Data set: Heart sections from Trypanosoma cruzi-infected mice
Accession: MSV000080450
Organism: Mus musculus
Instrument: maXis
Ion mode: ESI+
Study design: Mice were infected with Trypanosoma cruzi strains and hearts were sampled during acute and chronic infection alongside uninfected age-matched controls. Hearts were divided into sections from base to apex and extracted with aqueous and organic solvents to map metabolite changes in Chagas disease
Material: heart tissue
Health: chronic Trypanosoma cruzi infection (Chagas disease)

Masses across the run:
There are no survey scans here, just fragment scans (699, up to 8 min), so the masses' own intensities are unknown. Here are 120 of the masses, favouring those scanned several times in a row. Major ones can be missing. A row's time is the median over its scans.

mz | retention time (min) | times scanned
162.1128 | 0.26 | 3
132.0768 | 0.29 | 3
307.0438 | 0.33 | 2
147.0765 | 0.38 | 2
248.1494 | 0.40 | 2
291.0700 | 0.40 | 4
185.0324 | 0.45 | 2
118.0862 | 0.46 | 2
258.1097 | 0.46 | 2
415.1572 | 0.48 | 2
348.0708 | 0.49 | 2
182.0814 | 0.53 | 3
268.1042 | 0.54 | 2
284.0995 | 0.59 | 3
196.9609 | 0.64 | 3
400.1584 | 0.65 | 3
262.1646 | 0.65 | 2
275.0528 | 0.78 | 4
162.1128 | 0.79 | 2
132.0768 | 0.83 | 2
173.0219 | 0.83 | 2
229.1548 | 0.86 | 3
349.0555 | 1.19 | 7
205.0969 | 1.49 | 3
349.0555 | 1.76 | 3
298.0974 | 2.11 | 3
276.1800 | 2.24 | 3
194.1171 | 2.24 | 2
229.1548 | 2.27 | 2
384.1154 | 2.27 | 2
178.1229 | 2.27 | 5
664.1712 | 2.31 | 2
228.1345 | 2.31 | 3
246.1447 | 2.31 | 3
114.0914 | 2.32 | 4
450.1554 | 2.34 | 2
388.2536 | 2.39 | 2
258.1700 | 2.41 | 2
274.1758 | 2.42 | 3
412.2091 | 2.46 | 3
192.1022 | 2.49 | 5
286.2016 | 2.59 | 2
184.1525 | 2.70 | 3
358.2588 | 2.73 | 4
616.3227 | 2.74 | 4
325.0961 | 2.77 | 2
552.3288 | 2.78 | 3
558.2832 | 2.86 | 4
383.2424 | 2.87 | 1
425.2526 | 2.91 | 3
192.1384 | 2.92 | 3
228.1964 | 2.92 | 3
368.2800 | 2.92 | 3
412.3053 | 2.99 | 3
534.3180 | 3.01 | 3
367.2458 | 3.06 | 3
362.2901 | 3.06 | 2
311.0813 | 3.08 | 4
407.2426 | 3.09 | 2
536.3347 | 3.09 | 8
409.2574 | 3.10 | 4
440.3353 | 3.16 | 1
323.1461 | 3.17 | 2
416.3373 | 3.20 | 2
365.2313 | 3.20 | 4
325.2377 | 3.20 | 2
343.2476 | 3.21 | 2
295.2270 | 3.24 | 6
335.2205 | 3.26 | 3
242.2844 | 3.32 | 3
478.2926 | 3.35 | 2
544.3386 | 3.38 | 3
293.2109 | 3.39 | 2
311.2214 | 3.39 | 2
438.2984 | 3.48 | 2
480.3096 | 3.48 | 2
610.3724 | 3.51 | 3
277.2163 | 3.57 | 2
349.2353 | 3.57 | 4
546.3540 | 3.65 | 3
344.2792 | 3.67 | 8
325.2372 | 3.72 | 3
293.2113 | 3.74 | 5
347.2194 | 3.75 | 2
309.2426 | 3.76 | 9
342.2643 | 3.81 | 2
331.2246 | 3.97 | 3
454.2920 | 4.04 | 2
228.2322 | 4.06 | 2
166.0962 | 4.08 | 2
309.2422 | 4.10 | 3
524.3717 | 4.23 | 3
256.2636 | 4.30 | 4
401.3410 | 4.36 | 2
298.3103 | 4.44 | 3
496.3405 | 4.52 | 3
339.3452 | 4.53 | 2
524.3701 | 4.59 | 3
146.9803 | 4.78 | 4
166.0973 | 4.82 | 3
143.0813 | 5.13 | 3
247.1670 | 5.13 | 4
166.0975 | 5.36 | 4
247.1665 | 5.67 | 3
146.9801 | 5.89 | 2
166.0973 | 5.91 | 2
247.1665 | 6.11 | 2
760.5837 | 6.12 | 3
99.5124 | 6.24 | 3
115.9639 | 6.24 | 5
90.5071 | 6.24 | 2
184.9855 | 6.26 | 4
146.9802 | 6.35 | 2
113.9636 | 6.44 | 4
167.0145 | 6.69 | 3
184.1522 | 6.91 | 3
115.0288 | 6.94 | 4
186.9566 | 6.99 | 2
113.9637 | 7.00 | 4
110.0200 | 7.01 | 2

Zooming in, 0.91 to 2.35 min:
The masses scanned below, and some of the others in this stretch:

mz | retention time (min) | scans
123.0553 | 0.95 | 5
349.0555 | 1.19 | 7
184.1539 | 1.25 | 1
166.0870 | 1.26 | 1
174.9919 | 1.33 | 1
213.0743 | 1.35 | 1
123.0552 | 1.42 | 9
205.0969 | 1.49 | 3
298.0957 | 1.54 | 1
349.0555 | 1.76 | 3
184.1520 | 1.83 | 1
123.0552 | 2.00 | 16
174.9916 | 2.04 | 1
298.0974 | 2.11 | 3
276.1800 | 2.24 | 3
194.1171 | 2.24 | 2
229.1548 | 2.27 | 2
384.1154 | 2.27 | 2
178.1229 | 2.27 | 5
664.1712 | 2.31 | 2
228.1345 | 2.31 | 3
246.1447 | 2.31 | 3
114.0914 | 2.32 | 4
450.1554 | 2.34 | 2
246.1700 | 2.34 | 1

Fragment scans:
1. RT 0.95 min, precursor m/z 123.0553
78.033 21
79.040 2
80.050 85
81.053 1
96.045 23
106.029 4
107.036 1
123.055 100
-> Best structure, with high confidence: Nicotinamide, NC(=O)c1cccnc1 (C6H6N2O, [M+H]+).
Candidates for C6H6N2O [M+H]+, with the chance of each: Nicotinamide, NC(=O)c1cccnc1 91%; none of these 9%
Annotated peaks: 123.055 C6H7N2O+ precursor; 106.029 C6H4NO+ loss of NH3; 96.045 C5H6NO+ loss of HCN; 80.050 C5H6N+ loss of HNCO; 78.033 C5H4N+ loss of CH3NO

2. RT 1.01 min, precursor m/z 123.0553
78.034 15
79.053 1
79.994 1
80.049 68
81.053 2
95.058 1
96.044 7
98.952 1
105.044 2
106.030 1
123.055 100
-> Best structure, with high confidence: Nicotinamide, NC(=O)c1cccnc1 (C6H6N2O, [M+H]+).
Candidates for C6H6N2O [M+H]+, with the chance of each: Nicotinamide, NC(=O)c1cccnc1 90%; none of these 10%
Annotated peaks: 123.055 C6H7N2O+ precursor; 96.044 C5H6NO+ loss of HCN; 80.049 C5H6N+ loss of HNCO; 78.034 C5H4N+ loss of CH3NO

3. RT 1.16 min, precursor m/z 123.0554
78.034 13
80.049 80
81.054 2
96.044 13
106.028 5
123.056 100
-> Best structure, with high confidence: Nicotinamide, NC(=O)c1cccnc1 (C6H6N2O, [M+H]+).
Candidates for C6H6N2O [M+H]+, with the chance of each: Nicotinamide, NC(=O)c1cccnc1 91%; none of these 9%
Annotated peaks: 123.056 C6H7N2O+ precursor; 106.028 C6H4NO+ loss of NH3; 96.044 C5H6NO+ loss of HCN; 80.049 C5H6N+ loss of HNCO; 78.034 C5H4N+ loss of CH3NO

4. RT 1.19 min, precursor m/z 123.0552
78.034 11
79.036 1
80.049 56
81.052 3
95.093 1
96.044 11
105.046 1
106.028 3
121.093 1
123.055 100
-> Ion formula C6H7N2O+; adduct and structure open.
Annotated peaks: 123.055 C6H7N2O+ precursor; 106.028 C6H4NO+ loss of NH3; 96.044 C5H6NO+ loss of HCN; 80.049 C5H6N+ loss of HNCO; 78.034 C5H4N+ loss of CH3NO

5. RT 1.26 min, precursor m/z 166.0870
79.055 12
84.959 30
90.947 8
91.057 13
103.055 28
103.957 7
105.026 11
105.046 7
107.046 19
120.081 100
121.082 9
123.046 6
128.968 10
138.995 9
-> [M+H]+ of C9H11NO2, probably Phenylalanine, NC(Cc1ccccc1)C(=O)O. A better scan would help confirm this.
Candidates for C9H11NO2 [M+H]+, with the chance of each: Phenylalanine, NC(Cc1ccccc1)C(=O)O 80%; none of these 20%
Annotated peaks: 120.081 C8H10N+ phenylalanine immonium; 103.055 C8H7+ loss of CH5NO2; 79.055 C6H7+ (piece *c1ccccc1)

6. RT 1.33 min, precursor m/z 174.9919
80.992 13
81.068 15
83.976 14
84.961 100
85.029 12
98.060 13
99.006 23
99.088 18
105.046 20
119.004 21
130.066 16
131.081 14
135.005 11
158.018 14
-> Formula: undetermined. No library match.

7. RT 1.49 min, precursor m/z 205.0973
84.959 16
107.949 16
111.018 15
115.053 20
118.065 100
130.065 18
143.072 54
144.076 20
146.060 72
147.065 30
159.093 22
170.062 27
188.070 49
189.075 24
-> Ion C11H13N2O2+, likely [M+H]+ of C11H12N2O2; structure open.
Candidates for C11H12N2O2 [M+H]+, with the chance of each: Tryptophan, NC(Cc1c[nH]c2ccccc12)C(=O)O 36%; none of these 64%
Annotated peaks: 188.070 C11H10NO2+ loss of NH3; 159.093 C10H11N2+ loss of CH2O2; 146.060 C9H8NO+ loss of C2H5NO; 130.065 C9H8N+ loss of C2H5NO2; 118.065 C8H8N+ loss of C3H5NO2; 115.053 C9H7+ loss of C2H6N2O2; 111.018 C4H3N2O2+ loss of C7H10

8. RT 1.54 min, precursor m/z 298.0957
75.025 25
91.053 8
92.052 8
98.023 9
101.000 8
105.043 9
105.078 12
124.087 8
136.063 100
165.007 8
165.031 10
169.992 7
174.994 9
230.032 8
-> [M+H]+ of C11H15N5O3S; best candidate, uncertain: 5'-methylthioadenosine, CSCC1OC(n2cnc3c(N)ncnc32)C(O)C1O.
Candidates for C11H15N5O3S [M+H]+, with the chance of each: 5'-methylthioadenosine, CSCC1OC(n2cnc3c(N)ncnc32)C(O)C1O 56%; none of these 44%
Annotated peaks: 230.032 C6H8N5O3S+ loss of C5H8; 169.992 C6H4NO3S+; 136.063 C5H6N5+; 124.087 C6H10N3+; 105.043 C6H5N2+; 98.023 C4H4NO2+; 92.052 C3H10NS+; 91.053 C7H7+; 75.025 C3H7S+

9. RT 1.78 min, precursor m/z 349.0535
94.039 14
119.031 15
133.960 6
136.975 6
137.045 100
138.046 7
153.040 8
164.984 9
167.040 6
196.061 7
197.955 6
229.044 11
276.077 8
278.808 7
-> [M+H]+ of C10H13N4O8P; probably Inosine-5'-monophosphate, O=c1nc[nH]c2c1ncn2C1OC(COP(=O)(O)O)C(O)C1O or a near isomer.
Candidates for C10H13N4O8P [M+H]+, with the chance of each: Inosine-5'-monophosphate, O=c1nc[nH]c2c1ncn2C1OC(COP(=O)(O)O)C(O)C1O 48%; Inosine 2'-phosphate, O=c1nc[nH]c2c1ncn2C1OC(CO)C(O)C1OP(=O)(O)O 7%; inosine 3'-monophosphate, O=P(O)(O)OC1C(CO)OC(n2cnc3c(O)ncnc32)C1O 7%; none of these 38%
Annotated peaks: 196.061 C9H10NO4+; 94.039 C4H4N3+

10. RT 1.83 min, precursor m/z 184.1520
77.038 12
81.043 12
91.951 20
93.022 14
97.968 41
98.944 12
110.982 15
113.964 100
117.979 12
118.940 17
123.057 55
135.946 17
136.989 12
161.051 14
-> Formula: undetermined. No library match.

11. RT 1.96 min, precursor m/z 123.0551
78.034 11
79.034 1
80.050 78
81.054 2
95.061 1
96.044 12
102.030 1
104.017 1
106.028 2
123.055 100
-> [M+H]+ of C6H6N2O, probably Nicotinamide, NC(=O)c1cccnc1.
Candidates for C6H6N2O [M+H]+, with the chance of each: Nicotinamide, NC(=O)c1cccnc1 90%; none of these 10%
Annotated peaks: 123.055 C6H7N2O+ precursor; 96.044 C5H6NO+ loss of HCN; 80.050 C5H6N+ loss of HNCO; 78.034 C5H4N+ loss of CH3NO

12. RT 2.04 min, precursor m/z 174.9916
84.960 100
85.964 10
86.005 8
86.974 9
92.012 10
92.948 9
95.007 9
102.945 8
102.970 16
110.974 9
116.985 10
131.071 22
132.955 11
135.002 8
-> Likely inorganic or metal-containing ion. A better scan would help confirm this.

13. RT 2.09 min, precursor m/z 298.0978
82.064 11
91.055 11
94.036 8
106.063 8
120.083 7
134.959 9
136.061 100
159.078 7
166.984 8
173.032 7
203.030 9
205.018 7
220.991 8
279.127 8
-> Ion formula probably C11H16N5O3S+.
Annotated peaks: 205.018 C8H5N4OS+; 159.078 C6H11N2O3+; 136.061 C5H6N5+; 91.055 C7H7+; 82.064 C5H8N+

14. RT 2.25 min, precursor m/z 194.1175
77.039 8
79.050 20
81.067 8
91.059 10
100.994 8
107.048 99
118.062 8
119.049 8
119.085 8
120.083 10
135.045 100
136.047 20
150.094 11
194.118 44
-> Ion formula C11H16NO2+; adduct and structure open. A better scan would help confirm this.
Annotated peaks: 194.118 C11H16NO2+ precursor; 135.045 C8H7O2+ loss of C3H9N; 119.085 C9H11+ loss of C2H5NO2; 119.049 C8H7O+ loss of C3H9NO; 107.048 C7H7O+ loss of C4H9NO; 77.039 C6H5+

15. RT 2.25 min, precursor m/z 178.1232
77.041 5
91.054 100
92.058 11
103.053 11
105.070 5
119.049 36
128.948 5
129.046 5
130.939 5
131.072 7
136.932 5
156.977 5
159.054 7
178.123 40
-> Ion formula C11H16NO+; adduct and structure open. A better scan would help confirm this.
Annotated peaks: 178.123 C11H16NO+ precursor; 119.049 C8H7O+ loss of C3H9N; 105.070 C8H9+ loss of C3H7NO; 103.053 C8H7+ loss of C3H9NO; 91.054 C7H7+ loss of C4H9NO

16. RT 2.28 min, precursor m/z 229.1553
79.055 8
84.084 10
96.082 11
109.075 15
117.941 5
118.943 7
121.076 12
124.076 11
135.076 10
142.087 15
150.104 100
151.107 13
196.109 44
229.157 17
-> Ion C11H21N2O3+, likely [M+H]+ of C11H20N2O3; structure open. Likely class: Carboxylic acids and derivatives. A better scan would help confirm this.
Candidates for C11H20N2O3 [M+H]+, with the chance of each: H-Ile-Pro-OH, CCC(C)C(N)C(=O)N1CCCC1C(=O)O 8%; Leucylproline, CC(C)CC(N)C(=O)N1CCCC1C(=O)O 5%; none of these 87%
Annotated peaks: 229.157 C11H21N2O3+ precursor; 142.087 C7H12NO2+ loss of C4H9NO; 135.076 C4H11N2O3+ loss of C7H10; 124.076 C7H10NO+; 121.076 C7H9N2+; 109.075 C6H9N2+; 96.082 C6H10N+; 79.055 C6H7+

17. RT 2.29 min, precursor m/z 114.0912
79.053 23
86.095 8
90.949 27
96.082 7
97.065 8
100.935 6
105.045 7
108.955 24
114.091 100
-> Ion formula C6H12NO+; adduct and structure open. A better scan would help confirm this.

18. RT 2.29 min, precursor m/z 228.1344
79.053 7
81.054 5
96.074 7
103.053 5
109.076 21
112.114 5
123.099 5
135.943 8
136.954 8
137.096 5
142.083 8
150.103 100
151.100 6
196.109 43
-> Ion formula probably C10H18N3O3+. A better scan would help confirm this.
Annotated peaks: 196.109 C9H14N3O2+ loss of CH4O; 150.103 C8H12N3+ loss of C2H6O3; 137.096 C9H13O+ loss of CH5N3O2; 109.076 C6H9N2+; 103.053 C8H7+; 79.053 C6H7+

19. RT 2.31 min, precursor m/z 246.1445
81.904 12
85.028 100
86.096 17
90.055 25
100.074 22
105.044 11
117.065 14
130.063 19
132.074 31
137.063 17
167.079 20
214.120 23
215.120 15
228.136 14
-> Losses from the precursor: CH4O to 214.120. By mass alone: 117.065 C4H9N2O2+, 90.055 C3H8NO2+, 86.096 C5H12N+. Commonly read as 86.096 (leucine or isoleucine immonium), though other structures fit. Formula: undetermined. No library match.

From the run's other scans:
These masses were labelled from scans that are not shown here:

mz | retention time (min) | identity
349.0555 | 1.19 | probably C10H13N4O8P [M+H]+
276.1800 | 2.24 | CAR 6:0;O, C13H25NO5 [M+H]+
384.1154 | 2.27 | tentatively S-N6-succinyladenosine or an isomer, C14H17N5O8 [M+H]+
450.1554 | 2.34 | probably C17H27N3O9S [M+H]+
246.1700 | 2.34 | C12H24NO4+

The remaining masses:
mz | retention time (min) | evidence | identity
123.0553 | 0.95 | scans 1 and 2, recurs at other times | Nicotinamide, C6H6N2O [M+H]+ (perhaps background, or a peak's tail)
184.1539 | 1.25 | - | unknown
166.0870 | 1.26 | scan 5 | likely Phenylalanine, C9H11NO2 [M+H]+
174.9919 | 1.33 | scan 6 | unknown
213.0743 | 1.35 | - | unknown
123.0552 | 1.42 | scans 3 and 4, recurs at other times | Nicotinamide, C6H6N2O [M+H]+ (perhaps background, or a peak's tail)
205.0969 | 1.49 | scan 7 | probably C11H12N2O2 [M+H]+
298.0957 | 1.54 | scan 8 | tentatively 5'-methylthioadenosine, C11H15N5O3S [M+H]+
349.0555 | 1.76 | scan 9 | likely Inosine-5'-monophosphate or an isomer, C10H13N4O8P [M+H]+
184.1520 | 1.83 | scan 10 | unknown
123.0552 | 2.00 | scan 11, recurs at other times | likely Nicotinamide, C6H6N2O [M+H]+ (perhaps background, or a peak's tail)
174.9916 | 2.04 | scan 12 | probably an inorganic or metal-containing ion
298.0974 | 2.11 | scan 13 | tentatively C11H16N5O3S+
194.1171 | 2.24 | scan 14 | probably C11H16NO2+
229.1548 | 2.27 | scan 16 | probably C11H20N2O3 [M+H]+
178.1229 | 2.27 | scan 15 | probably C11H16NO+
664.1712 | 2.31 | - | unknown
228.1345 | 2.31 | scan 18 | tentatively C10H18N3O3+
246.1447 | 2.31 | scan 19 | unknown
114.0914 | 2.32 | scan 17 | probably C6H12NO+